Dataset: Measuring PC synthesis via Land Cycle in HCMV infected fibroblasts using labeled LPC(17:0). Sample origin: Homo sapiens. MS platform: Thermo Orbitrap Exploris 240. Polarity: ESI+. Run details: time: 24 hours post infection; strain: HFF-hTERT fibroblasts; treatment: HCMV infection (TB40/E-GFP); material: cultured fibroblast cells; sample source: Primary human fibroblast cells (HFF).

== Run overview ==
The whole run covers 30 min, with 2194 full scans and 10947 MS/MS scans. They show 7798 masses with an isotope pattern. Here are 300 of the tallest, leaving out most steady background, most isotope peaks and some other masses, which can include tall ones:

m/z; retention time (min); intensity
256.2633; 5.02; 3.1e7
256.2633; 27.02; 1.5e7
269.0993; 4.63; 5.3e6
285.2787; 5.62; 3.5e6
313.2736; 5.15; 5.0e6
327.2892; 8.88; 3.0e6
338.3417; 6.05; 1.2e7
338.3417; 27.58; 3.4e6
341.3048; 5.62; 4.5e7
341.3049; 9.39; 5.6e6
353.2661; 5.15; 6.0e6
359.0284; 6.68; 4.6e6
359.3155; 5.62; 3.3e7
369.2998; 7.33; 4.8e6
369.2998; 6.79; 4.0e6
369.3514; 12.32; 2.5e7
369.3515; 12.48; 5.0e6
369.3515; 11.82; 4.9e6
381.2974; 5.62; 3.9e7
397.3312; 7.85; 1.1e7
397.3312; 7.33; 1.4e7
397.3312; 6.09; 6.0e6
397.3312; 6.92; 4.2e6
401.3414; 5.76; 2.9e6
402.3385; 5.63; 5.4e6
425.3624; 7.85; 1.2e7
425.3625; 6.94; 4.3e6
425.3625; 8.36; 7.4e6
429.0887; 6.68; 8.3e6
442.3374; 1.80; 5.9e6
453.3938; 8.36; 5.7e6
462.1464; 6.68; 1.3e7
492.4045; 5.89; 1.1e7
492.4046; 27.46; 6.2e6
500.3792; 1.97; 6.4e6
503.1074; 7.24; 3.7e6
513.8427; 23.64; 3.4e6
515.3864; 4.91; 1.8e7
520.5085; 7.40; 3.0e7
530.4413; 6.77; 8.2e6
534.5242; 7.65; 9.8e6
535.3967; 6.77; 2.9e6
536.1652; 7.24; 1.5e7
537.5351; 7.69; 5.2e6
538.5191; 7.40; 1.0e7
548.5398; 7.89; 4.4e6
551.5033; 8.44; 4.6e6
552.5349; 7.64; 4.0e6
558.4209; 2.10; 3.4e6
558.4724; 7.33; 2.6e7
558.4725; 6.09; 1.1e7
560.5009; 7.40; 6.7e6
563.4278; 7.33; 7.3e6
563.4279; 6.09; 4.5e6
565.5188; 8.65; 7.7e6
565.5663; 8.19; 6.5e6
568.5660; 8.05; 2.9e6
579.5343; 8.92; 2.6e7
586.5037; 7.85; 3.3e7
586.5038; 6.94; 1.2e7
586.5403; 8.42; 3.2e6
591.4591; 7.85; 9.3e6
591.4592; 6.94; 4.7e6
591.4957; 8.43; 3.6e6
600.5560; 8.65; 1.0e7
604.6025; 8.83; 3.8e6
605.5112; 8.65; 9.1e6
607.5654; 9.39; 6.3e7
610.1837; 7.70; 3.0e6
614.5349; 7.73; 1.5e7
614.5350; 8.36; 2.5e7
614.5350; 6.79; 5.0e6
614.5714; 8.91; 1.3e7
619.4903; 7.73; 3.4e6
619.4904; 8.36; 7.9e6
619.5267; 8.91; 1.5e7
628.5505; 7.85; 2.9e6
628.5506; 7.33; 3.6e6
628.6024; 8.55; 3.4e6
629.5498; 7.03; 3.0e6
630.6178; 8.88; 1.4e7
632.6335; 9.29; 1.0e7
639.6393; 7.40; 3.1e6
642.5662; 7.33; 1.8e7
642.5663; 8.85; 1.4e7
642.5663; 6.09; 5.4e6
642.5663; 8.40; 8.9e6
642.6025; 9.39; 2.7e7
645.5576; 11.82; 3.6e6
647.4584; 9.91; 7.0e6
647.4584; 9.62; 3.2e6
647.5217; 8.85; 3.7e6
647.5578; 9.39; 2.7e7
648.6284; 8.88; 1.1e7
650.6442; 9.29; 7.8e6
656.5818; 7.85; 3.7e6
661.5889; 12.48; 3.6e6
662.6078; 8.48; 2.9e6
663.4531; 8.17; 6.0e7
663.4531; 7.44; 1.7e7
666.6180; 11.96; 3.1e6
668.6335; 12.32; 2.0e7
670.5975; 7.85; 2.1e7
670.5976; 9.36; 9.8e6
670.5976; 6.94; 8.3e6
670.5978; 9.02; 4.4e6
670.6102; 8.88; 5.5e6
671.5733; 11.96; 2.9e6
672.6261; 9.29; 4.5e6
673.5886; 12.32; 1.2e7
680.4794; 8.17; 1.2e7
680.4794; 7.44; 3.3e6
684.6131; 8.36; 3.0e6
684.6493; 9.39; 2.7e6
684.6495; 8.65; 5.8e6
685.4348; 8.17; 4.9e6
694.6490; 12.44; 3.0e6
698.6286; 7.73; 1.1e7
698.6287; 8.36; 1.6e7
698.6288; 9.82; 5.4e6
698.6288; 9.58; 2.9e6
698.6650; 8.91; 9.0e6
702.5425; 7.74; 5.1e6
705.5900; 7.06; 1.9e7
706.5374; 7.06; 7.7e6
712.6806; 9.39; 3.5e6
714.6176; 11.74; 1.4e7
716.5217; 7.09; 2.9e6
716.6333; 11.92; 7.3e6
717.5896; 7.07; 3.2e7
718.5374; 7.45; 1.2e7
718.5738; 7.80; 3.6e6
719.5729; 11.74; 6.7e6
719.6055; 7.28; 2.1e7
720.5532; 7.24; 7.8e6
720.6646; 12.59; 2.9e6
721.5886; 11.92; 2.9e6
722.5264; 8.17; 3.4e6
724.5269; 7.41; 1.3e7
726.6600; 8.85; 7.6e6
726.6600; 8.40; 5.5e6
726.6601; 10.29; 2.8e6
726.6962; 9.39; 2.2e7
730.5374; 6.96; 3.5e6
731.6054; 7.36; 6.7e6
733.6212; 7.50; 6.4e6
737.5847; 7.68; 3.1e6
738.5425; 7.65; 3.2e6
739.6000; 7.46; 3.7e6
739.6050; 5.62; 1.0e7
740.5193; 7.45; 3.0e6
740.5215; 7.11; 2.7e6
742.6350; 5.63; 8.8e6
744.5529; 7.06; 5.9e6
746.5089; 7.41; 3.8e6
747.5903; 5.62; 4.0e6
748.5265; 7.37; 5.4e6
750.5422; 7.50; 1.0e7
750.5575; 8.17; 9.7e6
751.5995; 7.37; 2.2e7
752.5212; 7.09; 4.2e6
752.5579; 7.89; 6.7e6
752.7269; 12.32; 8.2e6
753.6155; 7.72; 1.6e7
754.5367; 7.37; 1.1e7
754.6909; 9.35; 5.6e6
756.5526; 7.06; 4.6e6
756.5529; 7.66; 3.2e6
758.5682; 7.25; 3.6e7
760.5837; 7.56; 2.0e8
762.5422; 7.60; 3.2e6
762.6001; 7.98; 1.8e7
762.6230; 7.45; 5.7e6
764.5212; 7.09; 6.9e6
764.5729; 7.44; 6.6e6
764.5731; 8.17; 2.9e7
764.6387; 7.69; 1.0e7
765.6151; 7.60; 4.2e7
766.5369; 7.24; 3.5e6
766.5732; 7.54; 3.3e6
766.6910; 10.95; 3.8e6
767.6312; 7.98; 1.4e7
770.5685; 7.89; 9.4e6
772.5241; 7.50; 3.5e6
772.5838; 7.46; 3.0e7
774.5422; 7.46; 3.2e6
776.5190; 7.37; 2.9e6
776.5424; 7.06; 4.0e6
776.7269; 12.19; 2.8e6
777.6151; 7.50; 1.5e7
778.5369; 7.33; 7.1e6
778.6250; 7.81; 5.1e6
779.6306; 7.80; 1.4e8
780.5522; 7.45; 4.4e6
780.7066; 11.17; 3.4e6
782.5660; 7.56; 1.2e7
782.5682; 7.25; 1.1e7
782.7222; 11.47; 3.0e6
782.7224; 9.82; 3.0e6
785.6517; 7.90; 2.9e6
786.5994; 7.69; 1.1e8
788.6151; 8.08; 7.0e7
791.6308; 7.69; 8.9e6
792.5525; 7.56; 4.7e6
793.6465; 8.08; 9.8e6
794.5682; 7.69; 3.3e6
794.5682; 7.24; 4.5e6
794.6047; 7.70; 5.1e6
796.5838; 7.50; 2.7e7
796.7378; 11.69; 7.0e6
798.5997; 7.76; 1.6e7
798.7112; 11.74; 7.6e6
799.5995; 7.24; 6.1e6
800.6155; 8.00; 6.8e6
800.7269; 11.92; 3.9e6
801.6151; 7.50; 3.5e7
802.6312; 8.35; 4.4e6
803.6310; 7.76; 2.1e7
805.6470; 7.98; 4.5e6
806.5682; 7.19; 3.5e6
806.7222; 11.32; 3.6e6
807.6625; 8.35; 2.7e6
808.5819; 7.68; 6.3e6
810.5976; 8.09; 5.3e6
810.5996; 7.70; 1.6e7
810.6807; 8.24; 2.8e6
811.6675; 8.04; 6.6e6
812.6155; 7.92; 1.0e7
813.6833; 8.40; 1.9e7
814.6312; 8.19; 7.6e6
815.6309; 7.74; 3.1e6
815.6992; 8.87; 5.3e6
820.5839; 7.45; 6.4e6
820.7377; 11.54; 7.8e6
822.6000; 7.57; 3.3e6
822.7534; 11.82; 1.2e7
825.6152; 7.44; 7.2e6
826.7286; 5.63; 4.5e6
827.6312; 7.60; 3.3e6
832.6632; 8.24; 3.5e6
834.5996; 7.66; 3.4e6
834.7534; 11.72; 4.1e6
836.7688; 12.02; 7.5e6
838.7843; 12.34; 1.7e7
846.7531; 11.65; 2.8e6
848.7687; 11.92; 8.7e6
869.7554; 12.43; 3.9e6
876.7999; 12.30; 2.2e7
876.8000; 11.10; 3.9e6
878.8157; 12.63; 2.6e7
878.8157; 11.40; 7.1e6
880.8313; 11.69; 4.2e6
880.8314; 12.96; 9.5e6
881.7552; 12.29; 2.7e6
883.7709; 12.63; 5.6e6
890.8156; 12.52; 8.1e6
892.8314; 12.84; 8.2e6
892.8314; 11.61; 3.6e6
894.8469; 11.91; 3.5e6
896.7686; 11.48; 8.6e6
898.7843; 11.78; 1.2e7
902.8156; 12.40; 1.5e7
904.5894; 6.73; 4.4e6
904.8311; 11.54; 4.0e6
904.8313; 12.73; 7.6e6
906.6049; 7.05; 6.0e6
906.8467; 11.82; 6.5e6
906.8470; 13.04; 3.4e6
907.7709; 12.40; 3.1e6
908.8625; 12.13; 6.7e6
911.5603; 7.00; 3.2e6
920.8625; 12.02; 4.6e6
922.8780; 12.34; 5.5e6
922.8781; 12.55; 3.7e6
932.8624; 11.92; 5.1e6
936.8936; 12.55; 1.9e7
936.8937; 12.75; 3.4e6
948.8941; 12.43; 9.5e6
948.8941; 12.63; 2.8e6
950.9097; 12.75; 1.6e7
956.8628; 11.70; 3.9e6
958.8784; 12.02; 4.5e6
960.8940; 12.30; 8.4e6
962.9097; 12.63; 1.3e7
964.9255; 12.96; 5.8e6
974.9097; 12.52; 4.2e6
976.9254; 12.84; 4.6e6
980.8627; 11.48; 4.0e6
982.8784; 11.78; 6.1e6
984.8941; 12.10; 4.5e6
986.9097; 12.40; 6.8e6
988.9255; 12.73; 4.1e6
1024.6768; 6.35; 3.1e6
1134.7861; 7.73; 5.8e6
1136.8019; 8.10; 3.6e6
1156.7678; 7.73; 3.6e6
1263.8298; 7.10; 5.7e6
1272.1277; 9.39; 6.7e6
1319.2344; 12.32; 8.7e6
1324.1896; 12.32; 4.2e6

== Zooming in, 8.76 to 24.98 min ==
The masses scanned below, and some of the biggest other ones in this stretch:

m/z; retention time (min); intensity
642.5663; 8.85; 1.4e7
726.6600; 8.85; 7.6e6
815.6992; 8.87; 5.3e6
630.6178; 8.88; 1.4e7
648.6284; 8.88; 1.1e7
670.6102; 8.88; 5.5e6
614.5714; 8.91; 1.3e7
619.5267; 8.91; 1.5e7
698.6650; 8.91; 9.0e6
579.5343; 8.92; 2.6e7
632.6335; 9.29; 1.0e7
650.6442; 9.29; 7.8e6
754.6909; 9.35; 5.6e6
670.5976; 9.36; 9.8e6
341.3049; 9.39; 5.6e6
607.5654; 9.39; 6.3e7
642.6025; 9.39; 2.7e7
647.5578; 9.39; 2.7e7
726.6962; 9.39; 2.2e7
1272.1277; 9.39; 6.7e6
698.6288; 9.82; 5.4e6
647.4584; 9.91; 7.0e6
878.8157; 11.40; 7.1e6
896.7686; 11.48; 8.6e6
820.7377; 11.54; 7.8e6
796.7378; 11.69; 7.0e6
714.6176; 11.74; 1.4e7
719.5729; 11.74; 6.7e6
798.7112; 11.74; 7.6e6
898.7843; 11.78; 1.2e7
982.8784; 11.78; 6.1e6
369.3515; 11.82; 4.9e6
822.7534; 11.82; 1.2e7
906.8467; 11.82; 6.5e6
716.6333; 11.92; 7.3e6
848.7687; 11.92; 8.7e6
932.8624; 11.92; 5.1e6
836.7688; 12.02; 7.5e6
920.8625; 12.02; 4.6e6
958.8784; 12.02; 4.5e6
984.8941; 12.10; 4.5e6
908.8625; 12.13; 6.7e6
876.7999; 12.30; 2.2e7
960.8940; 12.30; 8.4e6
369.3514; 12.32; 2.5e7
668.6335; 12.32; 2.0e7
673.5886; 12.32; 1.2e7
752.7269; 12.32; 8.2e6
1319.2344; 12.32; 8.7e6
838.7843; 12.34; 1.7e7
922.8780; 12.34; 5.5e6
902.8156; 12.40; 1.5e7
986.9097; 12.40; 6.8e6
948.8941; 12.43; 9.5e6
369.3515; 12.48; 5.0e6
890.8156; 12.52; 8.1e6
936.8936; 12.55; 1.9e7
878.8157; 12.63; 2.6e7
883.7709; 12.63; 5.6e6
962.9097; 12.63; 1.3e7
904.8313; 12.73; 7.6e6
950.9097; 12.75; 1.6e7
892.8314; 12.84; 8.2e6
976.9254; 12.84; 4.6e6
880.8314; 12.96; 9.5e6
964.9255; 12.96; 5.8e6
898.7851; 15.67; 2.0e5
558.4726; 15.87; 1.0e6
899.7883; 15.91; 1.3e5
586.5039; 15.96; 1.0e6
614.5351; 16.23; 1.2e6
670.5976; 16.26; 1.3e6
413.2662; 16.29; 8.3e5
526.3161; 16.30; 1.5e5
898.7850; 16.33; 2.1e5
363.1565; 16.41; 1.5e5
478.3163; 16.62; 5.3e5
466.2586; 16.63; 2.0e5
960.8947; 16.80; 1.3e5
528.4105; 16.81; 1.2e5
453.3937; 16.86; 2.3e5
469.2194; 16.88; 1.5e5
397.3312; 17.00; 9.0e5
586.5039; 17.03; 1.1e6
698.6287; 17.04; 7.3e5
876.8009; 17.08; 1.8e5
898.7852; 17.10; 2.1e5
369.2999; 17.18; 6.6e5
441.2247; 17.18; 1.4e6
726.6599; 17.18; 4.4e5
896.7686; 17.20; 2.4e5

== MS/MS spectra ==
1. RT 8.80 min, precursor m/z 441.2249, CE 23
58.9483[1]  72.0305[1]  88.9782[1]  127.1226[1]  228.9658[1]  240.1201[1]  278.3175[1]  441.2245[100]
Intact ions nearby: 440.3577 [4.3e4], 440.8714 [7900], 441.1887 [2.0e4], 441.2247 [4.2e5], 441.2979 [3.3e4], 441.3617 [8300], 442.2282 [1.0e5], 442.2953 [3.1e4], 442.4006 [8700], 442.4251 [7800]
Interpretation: Best ion formula, uncertain: C24H34NaO6+. Another ion of the same compound would help confirm this.

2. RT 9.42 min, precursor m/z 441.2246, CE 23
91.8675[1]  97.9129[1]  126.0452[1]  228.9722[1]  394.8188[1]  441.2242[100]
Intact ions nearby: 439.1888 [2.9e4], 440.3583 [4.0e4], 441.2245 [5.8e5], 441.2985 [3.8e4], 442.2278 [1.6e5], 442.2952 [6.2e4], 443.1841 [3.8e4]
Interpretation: Best ion formula, uncertain: C24H34NaO6+. Another ion of the same compound would help confirm this.

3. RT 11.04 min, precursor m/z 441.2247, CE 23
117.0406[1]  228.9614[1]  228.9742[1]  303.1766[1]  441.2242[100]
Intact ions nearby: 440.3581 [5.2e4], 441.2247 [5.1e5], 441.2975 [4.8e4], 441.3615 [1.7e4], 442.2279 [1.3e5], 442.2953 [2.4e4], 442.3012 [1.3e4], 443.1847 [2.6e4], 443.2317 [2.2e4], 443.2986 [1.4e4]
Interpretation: Best ion formula, uncertain: C24H34NaO6+.

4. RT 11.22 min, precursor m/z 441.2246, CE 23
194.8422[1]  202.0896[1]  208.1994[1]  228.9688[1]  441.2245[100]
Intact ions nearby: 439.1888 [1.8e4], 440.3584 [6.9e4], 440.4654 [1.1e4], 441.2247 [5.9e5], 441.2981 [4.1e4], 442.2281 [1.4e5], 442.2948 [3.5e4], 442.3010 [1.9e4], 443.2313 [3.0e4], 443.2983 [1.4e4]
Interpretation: Best ion formula, uncertain: C24H34NaO6+. Another ion of the same compound would help confirm this.

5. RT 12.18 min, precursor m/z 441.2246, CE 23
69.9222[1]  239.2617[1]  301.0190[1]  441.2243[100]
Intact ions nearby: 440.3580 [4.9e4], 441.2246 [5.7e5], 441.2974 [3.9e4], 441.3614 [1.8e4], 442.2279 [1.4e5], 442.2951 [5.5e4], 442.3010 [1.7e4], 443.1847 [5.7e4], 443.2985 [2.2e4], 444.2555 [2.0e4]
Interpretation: Best ion formula, uncertain: C24H34NaO6+. Another ion of the same compound would help confirm this.

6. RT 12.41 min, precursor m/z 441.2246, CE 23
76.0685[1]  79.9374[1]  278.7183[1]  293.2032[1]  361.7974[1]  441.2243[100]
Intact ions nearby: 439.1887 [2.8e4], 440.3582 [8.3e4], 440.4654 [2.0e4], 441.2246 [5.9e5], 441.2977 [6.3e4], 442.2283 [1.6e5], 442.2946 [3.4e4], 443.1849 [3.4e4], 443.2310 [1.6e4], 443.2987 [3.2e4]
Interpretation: Best ion formula, uncertain: C24H34NaO6+. Another ion of the same compound would help confirm this.

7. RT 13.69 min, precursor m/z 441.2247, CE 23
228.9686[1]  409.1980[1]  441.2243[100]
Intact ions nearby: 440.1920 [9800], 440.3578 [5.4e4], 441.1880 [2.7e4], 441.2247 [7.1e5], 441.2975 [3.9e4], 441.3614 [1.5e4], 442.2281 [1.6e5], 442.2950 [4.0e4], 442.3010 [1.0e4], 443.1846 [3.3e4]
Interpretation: Best ion formula, uncertain: C24H34NaO6+. This scan alone may not settle the call.

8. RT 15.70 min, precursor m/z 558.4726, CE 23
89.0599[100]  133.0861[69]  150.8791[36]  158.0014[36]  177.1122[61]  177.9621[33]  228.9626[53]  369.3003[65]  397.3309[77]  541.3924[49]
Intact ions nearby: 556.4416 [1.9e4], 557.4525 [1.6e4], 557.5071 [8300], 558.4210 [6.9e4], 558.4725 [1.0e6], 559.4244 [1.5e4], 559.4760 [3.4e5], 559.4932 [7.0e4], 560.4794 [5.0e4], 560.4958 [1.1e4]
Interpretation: Likely formula C32H60O6 ([M+NH4]+, ion C32H64NO6+).
Ranked candidates for C32H60O6 [M+NH4]+:
  2,2-bis(octanoyloxymethyl)butyl decanoate, CCCCCCCCCC(=O)OCC(CC)(COC(=O)CCCCCCC)COC(=O)CCCCCCC 9%
  something else 91%
Assigned peaks:
  397.3309 C24H45O4+
  369.3003 C22H41O4+

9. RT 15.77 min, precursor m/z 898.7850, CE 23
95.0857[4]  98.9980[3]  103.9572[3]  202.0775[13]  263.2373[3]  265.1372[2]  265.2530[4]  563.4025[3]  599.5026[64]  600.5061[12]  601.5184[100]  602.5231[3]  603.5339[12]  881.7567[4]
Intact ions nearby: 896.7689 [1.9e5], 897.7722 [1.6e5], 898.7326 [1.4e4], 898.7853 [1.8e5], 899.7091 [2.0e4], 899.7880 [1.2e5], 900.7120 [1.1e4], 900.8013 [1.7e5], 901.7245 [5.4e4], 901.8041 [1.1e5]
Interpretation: Likely formula C57H100O6 ([M+NH4]+, ion C57H104NO6+). Class: Glycerolipids.
Assigned peaks:
  881.7567 C57H101O6+ (NH3 lost)
  603.5339 C39H71O4+
  601.5184 C39H69O4+
  599.5026 C39H67O4+
  265.2530 C18H33O+
  202.0775 C16H10+•
  95.0857 C7H11+

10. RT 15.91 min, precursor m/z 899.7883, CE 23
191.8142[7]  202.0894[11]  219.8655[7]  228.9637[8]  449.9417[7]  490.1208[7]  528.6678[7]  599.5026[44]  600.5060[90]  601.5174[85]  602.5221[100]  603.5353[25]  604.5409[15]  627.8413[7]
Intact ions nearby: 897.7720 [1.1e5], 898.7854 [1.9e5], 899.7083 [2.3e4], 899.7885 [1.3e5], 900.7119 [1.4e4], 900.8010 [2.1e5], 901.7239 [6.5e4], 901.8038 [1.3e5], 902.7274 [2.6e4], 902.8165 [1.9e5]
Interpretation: The ion is C57H104NO6+. What was isolated is the M+1 isotope of that ion.

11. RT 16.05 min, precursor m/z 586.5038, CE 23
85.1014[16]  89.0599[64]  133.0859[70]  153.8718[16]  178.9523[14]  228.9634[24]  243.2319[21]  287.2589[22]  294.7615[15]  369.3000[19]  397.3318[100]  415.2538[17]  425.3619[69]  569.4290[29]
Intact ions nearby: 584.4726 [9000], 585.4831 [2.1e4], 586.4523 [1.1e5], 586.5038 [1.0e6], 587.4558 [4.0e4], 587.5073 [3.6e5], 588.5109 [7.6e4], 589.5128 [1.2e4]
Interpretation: Best ion formula, uncertain: C34H68NO6+.
Assigned peaks:
  425.3619 C26H49O4+
  397.3318 C24H45O4+
  369.3000 C22H41O4+
  287.2589 C17H35O3+
  243.2319 C15H31O2+
  85.1014 C6H13+

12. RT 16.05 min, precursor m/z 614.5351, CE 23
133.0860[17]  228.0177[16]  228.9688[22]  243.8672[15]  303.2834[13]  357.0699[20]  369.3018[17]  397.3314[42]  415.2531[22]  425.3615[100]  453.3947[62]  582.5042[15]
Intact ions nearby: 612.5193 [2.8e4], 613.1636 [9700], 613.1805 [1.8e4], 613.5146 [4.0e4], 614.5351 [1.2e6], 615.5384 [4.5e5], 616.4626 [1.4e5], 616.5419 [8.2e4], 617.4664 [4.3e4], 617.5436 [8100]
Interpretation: Best ion formula, uncertain: C36H72NO6+.
Assigned peaks:
  453.3947 C28H53O4+
  425.3615 C26H49O4+
  397.3314 C24H45O4+

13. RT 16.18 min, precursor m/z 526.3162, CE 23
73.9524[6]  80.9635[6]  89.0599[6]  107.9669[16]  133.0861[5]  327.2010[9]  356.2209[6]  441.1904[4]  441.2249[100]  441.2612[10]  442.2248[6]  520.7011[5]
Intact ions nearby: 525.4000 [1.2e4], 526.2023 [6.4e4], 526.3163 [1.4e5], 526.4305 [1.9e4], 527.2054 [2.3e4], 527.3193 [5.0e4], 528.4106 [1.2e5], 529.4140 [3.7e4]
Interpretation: Not annotated.

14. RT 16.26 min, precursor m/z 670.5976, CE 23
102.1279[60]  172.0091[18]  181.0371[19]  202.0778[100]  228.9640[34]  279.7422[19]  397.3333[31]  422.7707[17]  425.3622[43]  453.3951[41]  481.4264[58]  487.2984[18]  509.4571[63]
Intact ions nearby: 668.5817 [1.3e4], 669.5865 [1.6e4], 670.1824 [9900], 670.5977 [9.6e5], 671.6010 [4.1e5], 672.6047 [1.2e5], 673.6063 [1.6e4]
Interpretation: The ion is C40H80NO6+. Class: Glycerolipids.
Assigned peaks:
  509.4571 C32H61O4+
  481.4264 C30H57O4+
  453.3951 C28H53O4+
  425.3622 C26H49O4+

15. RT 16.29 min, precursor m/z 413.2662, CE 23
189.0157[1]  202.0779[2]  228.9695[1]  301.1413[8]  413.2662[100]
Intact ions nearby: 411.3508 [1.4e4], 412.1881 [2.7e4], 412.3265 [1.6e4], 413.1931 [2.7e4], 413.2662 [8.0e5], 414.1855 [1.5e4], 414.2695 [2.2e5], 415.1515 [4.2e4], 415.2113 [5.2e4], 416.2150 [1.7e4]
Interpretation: Tentatively Dioctyl Phthalate, CCCCCCCCOC(=O)c1ccccc1C(=O)OCCCCCCCC or a related isomer (C24H38O4, [M+Na]+). Class: Benzene and substituted derivatives.
Ranked candidates for C24H38O4 [M+Na]+:
  Dioctyl Phthalate, CCCCCCCCOC(=O)c1ccccc1C(=O)OCCCCCCCC 48%
  Diisooctyl phthalate, CC(C)CCCCCOC(=O)c1ccccc1C(=O)OCCCCCC(C)C 12%
  something else 40%
Assigned peaks:
  413.2662 C24H38NaO4+ precursor
  301.1413 C16H22NaO4+
  189.0157 C8H6NaO4+

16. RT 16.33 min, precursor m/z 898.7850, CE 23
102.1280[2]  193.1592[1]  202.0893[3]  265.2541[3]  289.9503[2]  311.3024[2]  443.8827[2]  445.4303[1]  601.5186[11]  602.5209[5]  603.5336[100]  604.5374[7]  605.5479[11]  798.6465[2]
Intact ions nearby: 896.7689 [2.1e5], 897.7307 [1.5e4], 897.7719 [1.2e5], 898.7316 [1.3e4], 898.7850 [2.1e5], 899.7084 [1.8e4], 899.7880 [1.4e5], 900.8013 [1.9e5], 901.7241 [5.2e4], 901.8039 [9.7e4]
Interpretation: Likely formula C57H100O6 ([M+NH4]+, ion C57H104NO6+). Class: Glycerolipids.
Assigned peaks:
  603.5336 C39H71O4+
  601.5186 C39H69O4+

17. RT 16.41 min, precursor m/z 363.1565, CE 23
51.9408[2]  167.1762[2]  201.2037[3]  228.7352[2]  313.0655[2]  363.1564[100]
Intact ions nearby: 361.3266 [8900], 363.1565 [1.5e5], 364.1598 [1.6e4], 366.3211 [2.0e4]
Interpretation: Best ion formula, uncertain: C21H24NaO4+. Another ion of the same compound would help confirm this.

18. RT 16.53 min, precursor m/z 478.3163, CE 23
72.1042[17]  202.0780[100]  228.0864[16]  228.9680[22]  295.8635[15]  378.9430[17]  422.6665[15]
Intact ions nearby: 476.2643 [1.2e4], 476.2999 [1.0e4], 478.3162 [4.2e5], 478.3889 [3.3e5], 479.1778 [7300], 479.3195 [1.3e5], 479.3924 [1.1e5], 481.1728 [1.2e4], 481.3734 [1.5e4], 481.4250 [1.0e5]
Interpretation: Formula candidates: C27H44NO6+, score 0.23.

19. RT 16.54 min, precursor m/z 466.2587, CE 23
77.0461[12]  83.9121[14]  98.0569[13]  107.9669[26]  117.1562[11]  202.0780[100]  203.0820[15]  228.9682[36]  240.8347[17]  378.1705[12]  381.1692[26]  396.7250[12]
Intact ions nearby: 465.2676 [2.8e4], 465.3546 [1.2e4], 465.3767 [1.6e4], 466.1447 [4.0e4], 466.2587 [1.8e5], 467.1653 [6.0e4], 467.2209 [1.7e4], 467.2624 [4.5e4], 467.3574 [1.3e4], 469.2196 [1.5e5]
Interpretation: Formula candidates: C20H40N3O7S+, score 0.14.

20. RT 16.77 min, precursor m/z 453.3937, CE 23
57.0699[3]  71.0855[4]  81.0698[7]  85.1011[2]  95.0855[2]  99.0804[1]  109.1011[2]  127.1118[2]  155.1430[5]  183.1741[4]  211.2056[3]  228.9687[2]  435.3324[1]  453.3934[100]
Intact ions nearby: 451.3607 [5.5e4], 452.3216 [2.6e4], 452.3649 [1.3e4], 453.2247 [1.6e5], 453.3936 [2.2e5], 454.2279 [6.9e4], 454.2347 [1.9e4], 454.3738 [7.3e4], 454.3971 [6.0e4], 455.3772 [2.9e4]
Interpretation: Best ion formula, uncertain: C28H53O4+.
Assigned peaks:
  453.3934 C28H53O4+ precursor
  211.2056 C14H27O+
  183.1741 C12H23O+
  155.1430 C10H19O+
  127.1118 C8H15O+
  109.1011 C8H13+
  99.0804 C6H11O+
  95.0855 C7H11+
  85.1011 C6H13+
  81.0698 C6H9+
  71.0855 C5H11+
  57.0699 C4H9+

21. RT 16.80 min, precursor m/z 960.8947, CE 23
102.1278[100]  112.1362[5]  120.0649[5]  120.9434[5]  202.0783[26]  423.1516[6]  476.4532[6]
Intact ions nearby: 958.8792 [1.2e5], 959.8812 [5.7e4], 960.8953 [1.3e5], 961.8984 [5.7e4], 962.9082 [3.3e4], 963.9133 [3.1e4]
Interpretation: Best ion formula, uncertain: C61H118NO6+.

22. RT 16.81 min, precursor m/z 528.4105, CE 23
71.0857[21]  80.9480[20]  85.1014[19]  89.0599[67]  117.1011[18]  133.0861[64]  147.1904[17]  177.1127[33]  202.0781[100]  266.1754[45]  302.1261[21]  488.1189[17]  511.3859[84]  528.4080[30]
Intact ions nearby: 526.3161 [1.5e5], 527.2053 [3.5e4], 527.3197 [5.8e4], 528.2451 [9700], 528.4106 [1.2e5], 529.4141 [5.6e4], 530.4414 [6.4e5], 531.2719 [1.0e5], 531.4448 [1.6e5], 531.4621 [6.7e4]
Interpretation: The ion is C26H58NO9+.

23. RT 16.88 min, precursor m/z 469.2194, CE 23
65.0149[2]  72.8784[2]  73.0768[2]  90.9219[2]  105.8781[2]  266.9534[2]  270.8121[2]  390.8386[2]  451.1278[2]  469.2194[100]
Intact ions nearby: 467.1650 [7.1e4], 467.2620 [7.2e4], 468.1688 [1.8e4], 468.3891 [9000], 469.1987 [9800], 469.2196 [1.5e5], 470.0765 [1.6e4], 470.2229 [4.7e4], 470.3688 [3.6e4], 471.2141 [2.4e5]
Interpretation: Best ion formula, uncertain: C25H34NaO7+. This scan alone may not settle the call.

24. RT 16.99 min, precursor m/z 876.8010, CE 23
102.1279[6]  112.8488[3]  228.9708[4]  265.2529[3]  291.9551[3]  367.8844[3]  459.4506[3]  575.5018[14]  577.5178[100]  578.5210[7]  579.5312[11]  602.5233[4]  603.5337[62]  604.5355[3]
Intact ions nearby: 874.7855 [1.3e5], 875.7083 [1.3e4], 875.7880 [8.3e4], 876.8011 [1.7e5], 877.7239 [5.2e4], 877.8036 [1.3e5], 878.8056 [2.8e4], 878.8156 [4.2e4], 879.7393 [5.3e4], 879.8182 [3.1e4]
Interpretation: Level 3: TG 52:2 | C55H102O6 | [M+NH4]+.
Assigned peaks:
  603.5337 C39H71O4+
  577.5178 C37H69O4+
  575.5018 C37H67O4+
  102.1279 C6H16N+

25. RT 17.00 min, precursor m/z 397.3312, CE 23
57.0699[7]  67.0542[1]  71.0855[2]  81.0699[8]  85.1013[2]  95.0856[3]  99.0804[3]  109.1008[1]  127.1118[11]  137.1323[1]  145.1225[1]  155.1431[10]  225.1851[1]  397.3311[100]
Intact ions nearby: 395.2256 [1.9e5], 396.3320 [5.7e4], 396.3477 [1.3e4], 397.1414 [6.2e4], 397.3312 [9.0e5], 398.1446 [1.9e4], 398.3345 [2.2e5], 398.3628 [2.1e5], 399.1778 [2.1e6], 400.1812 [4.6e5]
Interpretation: The ion is C24H45O4+. May be an in-source fragment.
Assigned peaks:
  397.3311 C24H45O4+ precursor
  225.1851 C14H25O2+
  155.1431 C10H19O+
  145.1225 C8H17O2+
  137.1323 C10H17+
  127.1118 C8H15O+
  109.1008 C8H13+
  99.0804 C6H11O+
  95.0856 C7H11+
  85.1013 C6H13+
  81.0699 C6H9+
  71.0855 C5H11+
  67.0542 C5H7+
  57.0699 C4H9+

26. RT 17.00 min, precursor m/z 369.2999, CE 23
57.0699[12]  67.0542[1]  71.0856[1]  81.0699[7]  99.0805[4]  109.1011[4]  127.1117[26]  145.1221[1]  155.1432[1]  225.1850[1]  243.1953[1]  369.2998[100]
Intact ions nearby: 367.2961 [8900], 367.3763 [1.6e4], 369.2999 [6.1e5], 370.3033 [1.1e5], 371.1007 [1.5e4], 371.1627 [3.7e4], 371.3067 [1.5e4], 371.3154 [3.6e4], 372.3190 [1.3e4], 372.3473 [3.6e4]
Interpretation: The ion is C22H41O4+. Class: Fatty Acyls. May be an in-source fragment.
Assigned peaks:
  369.2998 C22H41O4+ precursor
  225.1850 C14H25O2+
  155.1432 C10H19O+
  145.1221 C8H17O2+
  127.1117 C8H15O+
  109.1011 C8H13+
  99.0805 C6H11O+
  81.0699 C6H9+
  71.0856 C5H11+
  67.0542 C5H7+
  57.0699 C4H9+

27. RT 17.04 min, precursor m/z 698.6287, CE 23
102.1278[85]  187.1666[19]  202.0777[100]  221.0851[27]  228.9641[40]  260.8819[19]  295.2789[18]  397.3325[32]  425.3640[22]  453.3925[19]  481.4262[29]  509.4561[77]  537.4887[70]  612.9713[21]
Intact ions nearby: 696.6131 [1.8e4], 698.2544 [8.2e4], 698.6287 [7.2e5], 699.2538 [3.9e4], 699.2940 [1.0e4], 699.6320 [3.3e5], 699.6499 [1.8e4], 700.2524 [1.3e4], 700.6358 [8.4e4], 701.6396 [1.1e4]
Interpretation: The ion is C42H84NO6+.

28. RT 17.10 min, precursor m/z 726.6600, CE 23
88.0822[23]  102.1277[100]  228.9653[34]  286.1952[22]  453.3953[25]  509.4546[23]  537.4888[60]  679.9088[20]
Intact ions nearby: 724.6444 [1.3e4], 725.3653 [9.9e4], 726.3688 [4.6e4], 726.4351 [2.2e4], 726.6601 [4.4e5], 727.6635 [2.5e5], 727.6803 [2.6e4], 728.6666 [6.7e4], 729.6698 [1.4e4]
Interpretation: The ion is C44H88NO6+. Class: Glycerolipids.
Assigned peaks:
  537.4888 C34H65O4+
  509.4546 C32H61O4+

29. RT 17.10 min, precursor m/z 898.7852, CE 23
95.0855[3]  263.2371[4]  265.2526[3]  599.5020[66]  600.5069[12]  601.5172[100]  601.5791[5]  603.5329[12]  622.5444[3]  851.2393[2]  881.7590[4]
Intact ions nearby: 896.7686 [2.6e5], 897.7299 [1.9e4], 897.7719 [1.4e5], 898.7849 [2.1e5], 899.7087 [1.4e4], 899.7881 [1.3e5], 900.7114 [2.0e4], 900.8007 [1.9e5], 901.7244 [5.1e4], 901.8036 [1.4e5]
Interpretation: triacylglycerol; TG 54:5; C57H100O6; [M+NH4]+.
Assigned peaks:
  881.7590 C57H101O6+ (NH3 lost)
  603.5329 C39H71O4+
  601.5172 C39H69O4+
  599.5020 C39H67O4+

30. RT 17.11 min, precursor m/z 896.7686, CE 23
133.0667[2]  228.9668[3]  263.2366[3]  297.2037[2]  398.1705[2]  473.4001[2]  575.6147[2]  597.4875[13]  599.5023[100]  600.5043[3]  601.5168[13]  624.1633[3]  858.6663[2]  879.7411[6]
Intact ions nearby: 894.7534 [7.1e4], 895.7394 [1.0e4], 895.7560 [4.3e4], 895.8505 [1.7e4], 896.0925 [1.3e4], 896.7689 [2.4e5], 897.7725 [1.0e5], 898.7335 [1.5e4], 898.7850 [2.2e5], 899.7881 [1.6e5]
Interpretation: triacylglycerol; TG 54:6; C57H98O6; [M+NH4]+.
Assigned peaks:
  879.7411 C57H99O6+ (NH3 lost)
  601.5168 C39H69O4+
  599.5023 C39H67O4+
  597.4875 C39H65O4+

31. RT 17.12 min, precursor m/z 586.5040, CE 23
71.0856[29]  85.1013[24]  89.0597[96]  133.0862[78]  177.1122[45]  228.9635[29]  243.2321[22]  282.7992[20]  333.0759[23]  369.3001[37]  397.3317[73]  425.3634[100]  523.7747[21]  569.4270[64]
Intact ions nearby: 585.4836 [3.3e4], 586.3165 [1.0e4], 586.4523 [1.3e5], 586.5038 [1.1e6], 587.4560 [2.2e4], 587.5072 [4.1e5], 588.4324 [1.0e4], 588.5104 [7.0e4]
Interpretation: Best ion formula, uncertain: C34H68NO6+.
Assigned peaks:
  425.3634 C26H49O4+
  397.3317 C24H45O4+
  369.3001 C22H41O4+
  243.2321 C15H31O2+
  85.1013 C6H13+
  71.0856 C5H11+

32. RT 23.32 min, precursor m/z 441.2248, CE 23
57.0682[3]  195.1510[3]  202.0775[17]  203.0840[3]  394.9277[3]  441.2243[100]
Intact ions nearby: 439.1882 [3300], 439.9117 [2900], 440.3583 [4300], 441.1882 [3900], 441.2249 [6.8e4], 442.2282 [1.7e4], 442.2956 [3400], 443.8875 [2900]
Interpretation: Formula candidates: C19H38O9P+, score 0.20.

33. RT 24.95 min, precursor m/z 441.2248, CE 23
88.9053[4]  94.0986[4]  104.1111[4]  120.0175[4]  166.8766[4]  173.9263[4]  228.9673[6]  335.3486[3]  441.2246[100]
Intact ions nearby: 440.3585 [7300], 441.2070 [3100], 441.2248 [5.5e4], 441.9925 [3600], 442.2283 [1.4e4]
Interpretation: Best ion formula, uncertain: C24H34NaO6+. Another ion of the same compound would help confirm this.

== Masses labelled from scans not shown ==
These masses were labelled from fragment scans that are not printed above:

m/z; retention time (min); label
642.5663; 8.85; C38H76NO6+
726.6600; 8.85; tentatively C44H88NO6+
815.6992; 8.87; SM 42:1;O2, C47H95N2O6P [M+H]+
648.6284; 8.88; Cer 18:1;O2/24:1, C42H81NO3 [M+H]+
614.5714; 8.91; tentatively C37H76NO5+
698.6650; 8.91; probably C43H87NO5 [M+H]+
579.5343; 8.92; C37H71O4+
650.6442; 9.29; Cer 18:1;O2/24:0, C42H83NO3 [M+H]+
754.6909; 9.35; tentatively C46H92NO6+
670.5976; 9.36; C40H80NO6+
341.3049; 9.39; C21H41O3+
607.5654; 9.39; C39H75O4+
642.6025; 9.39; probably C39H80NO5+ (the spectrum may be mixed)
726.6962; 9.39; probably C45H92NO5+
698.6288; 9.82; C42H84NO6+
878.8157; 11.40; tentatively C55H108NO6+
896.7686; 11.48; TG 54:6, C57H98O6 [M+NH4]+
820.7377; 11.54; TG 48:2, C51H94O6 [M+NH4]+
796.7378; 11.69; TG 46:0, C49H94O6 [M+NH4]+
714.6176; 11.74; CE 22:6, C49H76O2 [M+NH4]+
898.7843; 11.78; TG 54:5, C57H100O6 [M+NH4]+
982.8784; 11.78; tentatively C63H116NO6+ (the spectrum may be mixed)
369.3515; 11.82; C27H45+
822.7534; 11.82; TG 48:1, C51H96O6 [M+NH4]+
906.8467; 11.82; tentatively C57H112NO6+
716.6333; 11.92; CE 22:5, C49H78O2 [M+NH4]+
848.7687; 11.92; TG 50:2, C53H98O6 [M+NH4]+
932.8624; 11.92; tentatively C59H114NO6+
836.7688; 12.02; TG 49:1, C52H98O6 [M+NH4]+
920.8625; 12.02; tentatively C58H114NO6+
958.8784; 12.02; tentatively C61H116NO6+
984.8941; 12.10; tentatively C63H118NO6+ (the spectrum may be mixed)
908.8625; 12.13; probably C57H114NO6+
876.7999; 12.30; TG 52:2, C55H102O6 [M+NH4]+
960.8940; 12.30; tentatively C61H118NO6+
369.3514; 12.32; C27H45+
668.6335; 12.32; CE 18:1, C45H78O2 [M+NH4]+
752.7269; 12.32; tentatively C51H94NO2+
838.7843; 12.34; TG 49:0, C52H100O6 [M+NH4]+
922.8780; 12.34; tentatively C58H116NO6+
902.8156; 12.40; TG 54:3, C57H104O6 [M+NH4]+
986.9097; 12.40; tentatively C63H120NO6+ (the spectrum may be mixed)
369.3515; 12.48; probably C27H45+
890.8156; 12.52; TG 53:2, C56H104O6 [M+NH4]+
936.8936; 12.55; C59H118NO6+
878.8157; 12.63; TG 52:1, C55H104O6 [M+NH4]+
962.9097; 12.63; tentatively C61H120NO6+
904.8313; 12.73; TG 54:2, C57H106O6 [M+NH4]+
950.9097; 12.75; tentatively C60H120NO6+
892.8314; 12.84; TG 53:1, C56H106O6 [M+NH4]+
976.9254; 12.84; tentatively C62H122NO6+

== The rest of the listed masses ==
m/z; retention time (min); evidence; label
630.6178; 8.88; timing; probably [M+H-H2O]+ of the molecule that gives 648.6284 (Cer 18:1;O2/24:1)
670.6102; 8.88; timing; probably [M+Na]+ of the molecule that gives 648.6284 (Cer 18:1;O2/24:1)
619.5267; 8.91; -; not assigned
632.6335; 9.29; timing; probably [M+H-H2O]+ of the molecule that gives 650.6442 (Cer 18:1;O2/24:0)
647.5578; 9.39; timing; probably [M+Na]+ of the molecule that gives 642.6025 (C39H76O5)
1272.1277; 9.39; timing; probably [2M+Na]+ of the molecule that gives 642.6025 (C39H76O5)
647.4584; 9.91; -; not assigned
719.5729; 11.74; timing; probably [M+Na]+ of the molecule that gives 714.6176 (CE 22:6)
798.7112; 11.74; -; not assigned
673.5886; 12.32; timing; probably [M+Na]+ of the molecule that gives 668.6335 (CE 18:1)
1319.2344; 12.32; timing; probably [2M+NH4]+ of the molecule that gives 668.6335 (CE 18:1)
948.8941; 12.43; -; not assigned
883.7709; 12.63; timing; probably [M+Na]+ of the molecule that gives 878.8157 (TG 52:1)
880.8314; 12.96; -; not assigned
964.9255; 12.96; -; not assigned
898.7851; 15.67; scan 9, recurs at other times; probably C57H100O6 [M+NH4]+ (perhaps background, or a peak's tail)
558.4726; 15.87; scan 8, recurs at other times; probably C32H60O6 [M+NH4]+ (perhaps background, or a peak's tail)
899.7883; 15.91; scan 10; perhaps an isotope peak of C57H104NO6+
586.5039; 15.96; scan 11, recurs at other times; tentatively C34H68NO6+ (perhaps background, or a peak's tail)
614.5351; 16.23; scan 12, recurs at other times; tentatively C36H72NO6+ (perhaps background, or a peak's tail)
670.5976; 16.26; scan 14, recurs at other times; C40H80NO6+ (perhaps background, or a peak's tail)
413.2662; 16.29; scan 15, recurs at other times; tentatively Dioctyl Phthalate or an isomer, C24H38O4 [M+Na]+, usually a lab contaminant (perhaps background, or a peak's tail)
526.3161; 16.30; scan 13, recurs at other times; not assigned (perhaps background, or a peak's tail)
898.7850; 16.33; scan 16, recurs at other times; probably C57H100O6 [M+NH4]+ (perhaps background, or a peak's tail)
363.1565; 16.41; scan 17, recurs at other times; tentatively C21H24NaO4+ (perhaps background, or a peak's tail)
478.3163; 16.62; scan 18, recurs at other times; not assigned (perhaps background, or a peak's tail)
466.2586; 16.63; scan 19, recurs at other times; not assigned (perhaps background, or a peak's tail)
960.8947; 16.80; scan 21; tentatively C61H118NO6+
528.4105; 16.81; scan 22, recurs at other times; probably C26H58NO9+ (perhaps background, or a peak's tail)
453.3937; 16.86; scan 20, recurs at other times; tentatively C28H53O4+ (perhaps background, or a peak's tail)
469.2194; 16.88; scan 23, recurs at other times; tentatively C25H34NaO7+ (perhaps background, or a peak's tail)
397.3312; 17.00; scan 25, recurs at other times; C24H45O4+ (perhaps background, or a peak's tail)
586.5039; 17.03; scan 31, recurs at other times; tentatively C34H68NO6+ (perhaps background, or a peak's tail)
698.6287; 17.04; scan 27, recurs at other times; probably C42H84NO6+ (perhaps background, or a peak's tail)
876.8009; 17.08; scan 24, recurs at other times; TG 52:2, C55H102O6 [M+NH4]+ (perhaps background, or a peak's tail)
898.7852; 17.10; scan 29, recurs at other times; TG 54:5, C57H100O6 [M+NH4]+ (perhaps background, or a peak's tail)
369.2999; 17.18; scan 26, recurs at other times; C22H41O4+ (perhaps background, or a peak's tail)
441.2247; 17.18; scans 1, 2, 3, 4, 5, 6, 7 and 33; tentatively C24H34NaO6+
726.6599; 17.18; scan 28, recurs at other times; C44H88NO6+ (perhaps background, or a peak's tail)
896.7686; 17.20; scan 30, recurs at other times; TG 54:6, C57H98O6 [M+NH4]+ (perhaps background, or a peak's tail)

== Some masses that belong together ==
- At 8.88 min, 3 masses probably come from one molecule, Cer 18:1;O2/24:1 (C42H81NO3): 648.6284 [M+H]+, 670.6102 [M+Na]+ and 630.6178 [M+H-H2O]+.
- At 9.29 min, 2 masses probably come from one molecule, Cer 18:1;O2/24:0 (C42H83NO3): 650.6442 [M+H]+ and 632.6335 [M+H-H2O]+.
- At 9.39 min, 3 masses probably come from one molecule, C39H76O5: 642.6025 [M+NH4]+, 647.5578 [M+Na]+ and 1272.1277 [2M+Na]+.
- At 11.74 min, 2 masses probably come from one molecule, CE 22:6 (C49H76O2): 714.6176 [M+NH4]+ and 719.5729 [M+Na]+.
- At 12.32 min, 3 masses probably come from one molecule, CE 18:1 (C45H78O2): 668.6335 [M+NH4]+, 673.5886 [M+Na]+ and 1319.2344 [2M+NH4]+.
- At 12.63 min, 2 masses probably come from one molecule, TG 52:1 (C55H104O6): 878.8157 [M+NH4]+ and 883.7709 [M+Na]+.